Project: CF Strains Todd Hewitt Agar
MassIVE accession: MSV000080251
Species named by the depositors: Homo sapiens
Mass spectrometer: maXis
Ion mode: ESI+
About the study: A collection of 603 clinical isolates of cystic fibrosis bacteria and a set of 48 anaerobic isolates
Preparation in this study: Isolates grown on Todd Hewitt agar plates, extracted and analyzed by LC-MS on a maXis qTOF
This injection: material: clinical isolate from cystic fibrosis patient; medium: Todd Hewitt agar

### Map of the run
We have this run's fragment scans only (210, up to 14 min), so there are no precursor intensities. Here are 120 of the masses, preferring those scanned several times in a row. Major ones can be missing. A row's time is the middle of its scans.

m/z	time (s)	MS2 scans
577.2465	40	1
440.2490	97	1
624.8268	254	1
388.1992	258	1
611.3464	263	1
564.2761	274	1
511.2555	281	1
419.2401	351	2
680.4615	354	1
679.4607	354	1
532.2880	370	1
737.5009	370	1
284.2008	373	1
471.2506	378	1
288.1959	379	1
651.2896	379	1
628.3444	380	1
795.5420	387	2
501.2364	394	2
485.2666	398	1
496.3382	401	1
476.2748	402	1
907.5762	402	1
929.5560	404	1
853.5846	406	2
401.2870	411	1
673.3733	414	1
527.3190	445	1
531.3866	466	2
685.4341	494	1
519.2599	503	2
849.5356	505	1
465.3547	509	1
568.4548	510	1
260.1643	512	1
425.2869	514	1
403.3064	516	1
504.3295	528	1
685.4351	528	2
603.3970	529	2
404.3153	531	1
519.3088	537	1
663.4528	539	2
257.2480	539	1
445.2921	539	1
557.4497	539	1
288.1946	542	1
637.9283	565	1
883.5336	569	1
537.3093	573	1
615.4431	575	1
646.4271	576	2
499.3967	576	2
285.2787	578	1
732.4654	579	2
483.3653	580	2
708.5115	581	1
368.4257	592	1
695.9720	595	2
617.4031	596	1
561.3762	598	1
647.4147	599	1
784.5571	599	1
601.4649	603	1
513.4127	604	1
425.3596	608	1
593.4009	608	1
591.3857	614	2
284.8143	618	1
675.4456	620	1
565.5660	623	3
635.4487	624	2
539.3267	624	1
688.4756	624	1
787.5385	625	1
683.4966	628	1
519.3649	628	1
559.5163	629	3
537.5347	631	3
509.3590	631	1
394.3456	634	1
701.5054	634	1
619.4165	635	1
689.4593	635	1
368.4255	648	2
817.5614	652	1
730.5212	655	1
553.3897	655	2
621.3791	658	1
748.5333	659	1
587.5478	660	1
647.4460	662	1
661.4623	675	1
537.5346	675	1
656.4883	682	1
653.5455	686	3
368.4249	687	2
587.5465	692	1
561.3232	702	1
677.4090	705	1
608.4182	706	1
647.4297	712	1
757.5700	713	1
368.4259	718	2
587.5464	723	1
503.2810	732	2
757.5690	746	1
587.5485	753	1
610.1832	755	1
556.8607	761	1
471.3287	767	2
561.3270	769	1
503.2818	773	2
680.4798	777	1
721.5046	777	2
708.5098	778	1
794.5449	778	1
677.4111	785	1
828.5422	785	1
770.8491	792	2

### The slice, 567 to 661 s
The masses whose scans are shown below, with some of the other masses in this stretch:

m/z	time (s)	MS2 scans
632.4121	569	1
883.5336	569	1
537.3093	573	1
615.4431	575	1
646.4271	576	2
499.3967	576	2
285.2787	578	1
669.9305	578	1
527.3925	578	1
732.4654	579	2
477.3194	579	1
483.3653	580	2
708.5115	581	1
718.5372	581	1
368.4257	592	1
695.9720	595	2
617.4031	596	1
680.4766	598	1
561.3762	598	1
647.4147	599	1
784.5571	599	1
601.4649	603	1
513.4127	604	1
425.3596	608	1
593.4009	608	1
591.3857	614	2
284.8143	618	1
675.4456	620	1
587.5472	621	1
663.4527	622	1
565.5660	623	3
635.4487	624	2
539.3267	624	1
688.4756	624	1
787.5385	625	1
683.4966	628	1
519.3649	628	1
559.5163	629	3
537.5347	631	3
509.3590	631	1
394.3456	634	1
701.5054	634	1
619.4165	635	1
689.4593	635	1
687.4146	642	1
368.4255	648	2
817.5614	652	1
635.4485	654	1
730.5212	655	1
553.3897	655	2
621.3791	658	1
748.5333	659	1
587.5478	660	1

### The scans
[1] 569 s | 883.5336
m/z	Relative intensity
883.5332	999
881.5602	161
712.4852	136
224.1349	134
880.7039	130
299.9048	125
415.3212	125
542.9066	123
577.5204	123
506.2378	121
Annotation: Ion formula probably C45H81NaO13P+. Another ion of the same compound would help confirm this.

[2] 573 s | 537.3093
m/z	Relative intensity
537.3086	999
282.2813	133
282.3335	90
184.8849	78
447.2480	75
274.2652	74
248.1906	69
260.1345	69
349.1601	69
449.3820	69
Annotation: Ion formula probably C31H47NaO4P+. Another ion of the same compound would help confirm this.

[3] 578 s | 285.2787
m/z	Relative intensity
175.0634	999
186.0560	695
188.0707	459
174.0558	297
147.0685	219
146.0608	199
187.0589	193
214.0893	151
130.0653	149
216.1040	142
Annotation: Unassigned.

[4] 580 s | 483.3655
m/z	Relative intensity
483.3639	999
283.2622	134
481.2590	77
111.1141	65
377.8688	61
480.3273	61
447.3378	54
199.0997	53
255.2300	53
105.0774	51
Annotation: Ion formula probably C26H52NaO6+. Another ion of the same compound would help confirm this.

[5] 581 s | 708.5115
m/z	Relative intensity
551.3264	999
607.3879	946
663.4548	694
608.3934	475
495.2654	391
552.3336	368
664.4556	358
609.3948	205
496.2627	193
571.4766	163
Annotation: Neutral losses: C2H7N to 663.4548.

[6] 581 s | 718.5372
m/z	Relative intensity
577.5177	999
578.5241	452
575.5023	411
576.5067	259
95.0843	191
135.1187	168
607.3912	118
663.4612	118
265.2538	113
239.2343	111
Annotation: Fragments are those of a phosphatidylethanolamine. Mass fits PE 34:1, C39H76NO8P, as [M+H]+.

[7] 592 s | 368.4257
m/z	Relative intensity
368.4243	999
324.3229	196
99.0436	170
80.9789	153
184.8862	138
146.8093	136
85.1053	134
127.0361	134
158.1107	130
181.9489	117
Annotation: Ion formula probably C25H54N+. This scan alone may not settle the call. Much of the strong signal is not assigned to this ion.

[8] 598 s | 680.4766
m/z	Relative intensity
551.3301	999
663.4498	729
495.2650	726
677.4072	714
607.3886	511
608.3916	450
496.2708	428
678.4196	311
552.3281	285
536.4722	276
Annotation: Neutral losses: NH3 to 663.4498. Ion formula probably C42H67NO4P+.

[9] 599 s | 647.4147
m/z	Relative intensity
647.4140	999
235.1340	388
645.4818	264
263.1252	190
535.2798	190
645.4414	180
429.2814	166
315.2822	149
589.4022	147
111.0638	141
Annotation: Ion formula probably C37H59O9+.

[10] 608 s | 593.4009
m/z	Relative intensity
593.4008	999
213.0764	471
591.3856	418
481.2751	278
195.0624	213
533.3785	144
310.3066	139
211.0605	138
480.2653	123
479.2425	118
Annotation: Neutral losses: C2H4O2 to 533.3785. Ion formula probably C32H58NaO8+. This scan alone may not settle the call.

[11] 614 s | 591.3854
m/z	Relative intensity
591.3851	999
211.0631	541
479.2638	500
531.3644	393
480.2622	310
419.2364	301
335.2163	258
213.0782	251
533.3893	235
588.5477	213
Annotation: Neutral losses: C2H4O2 to 531.3644.

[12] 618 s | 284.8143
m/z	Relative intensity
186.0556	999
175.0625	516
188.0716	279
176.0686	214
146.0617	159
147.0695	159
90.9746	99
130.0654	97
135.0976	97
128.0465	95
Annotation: Unknown.

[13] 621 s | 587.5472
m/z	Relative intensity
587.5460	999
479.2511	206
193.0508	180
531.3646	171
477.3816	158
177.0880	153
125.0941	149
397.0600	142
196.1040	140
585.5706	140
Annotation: The ion is C36H72N2NaO2+. Another ion of the same compound would help confirm this.

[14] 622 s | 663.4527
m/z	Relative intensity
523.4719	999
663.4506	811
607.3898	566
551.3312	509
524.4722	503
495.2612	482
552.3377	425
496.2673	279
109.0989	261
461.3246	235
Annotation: Neutral losses: C4H8 to 607.3898. The ion is C42H64O4P+. This scan alone may not settle the call.

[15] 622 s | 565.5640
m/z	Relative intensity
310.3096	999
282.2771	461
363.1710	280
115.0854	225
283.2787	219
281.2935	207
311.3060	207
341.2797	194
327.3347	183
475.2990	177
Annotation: The ion is C36H73N2O2+. This scan alone may not settle the call.

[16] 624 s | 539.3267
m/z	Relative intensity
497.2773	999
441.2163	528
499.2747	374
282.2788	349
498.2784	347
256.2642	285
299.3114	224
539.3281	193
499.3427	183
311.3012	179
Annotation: Neutral losses: C3H6 to 497.2773. The ion is C31H49NaO4P+. Another ion of the same compound would help confirm this.

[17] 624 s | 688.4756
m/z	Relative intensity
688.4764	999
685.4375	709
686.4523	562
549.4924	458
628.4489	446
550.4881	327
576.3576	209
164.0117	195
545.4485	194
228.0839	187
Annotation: Neutral losses: C2H4O2 to 628.4489.

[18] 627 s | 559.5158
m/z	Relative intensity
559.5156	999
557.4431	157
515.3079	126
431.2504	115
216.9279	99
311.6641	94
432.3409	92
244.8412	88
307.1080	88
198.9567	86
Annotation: Ion formula probably C34H68N2NaO2+. Another ion of the same compound would help confirm this.

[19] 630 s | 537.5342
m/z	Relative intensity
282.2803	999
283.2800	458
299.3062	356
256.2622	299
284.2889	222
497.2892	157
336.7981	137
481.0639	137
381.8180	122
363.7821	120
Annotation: Ion formula probably C34H69N2O2+. Much of the strong signal is not assigned to this ion.

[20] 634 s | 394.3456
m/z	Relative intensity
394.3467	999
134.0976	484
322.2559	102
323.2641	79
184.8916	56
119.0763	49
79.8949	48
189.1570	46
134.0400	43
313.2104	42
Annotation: Ion formula probably C28H44N+.

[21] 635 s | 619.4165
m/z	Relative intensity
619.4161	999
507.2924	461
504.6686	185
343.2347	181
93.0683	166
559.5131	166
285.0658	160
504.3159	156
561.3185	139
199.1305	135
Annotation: No annotation.

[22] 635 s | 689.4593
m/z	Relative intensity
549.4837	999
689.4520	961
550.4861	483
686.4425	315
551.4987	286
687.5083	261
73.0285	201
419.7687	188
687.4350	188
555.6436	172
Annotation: By mass alone: 73.0285 C3H5O2+.

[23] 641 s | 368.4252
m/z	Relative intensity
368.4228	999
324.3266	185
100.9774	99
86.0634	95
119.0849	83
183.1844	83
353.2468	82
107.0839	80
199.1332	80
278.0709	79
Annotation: The ion is C25H54N+. This scan alone may not settle the call.

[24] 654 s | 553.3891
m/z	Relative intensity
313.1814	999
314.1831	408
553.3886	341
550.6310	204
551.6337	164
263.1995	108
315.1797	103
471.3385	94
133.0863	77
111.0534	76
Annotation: Tentatively vitamin e succinate, Cc1c(C)c2c(c(C)c1OC(=O)CCC(=O)O)CCC(C)(CCCC(C)CCCC(C)CCCC(C)C)O2 or a related isomer (C33H54O5, [M+Na]+). This scan alone may not settle the call.

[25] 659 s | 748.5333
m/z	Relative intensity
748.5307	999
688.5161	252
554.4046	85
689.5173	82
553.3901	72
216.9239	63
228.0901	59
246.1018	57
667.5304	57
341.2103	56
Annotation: Ion formula probably C41H75NNaO9+. Another ion of the same compound would help confirm this.

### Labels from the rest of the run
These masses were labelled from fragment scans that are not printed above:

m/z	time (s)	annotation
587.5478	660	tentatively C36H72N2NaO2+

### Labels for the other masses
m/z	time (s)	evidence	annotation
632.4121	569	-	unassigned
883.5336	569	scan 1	tentatively C45H81NaO13P+
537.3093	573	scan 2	tentatively C31H47NaO4P+
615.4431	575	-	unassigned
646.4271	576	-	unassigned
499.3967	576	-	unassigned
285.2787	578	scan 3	unassigned
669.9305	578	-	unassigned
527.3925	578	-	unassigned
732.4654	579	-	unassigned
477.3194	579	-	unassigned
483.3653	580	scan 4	tentatively C26H52NaO6+
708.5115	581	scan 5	unassigned
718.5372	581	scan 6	PE 34:1, C39H76NO8P [M+H]+
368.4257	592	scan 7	tentatively C25H54N+ (the spectrum may be mixed)
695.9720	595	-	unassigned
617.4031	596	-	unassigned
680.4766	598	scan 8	tentatively C42H67NO4P+
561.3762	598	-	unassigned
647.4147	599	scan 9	tentatively C37H59O9+
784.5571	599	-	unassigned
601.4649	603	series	likely an ethoxylated polymer, in a series 44.026 Da apart in neutral mass
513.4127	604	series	likely an ethoxylated polymer, in a series 44.026 Da apart in neutral mass
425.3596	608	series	likely an ethoxylated polymer, in a series 44.026 Da apart in neutral mass
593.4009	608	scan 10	tentatively C32H58NaO8+
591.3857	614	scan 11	unassigned
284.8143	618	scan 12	unassigned
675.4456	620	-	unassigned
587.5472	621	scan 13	probably C36H72N2NaO2+
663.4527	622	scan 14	probably C42H64O4P+
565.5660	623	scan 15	probably C36H73N2O2+
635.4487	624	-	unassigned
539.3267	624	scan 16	probably C31H49NaO4P+
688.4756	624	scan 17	unassigned
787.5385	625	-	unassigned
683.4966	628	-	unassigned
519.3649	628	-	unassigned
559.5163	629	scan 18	tentatively C34H68N2NaO2+
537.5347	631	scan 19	tentatively C34H69N2O2+ (the spectrum may be mixed)
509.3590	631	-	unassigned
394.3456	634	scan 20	tentatively C28H44N+
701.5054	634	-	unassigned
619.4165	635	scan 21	unassigned
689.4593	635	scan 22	unassigned
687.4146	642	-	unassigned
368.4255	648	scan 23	probably C25H54N+
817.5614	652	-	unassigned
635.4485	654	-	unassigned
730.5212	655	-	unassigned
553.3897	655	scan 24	tentatively vitamin e succinate or an isomer, C33H54O5 [M+Na]+
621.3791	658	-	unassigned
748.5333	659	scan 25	tentatively C41H75NNaO9+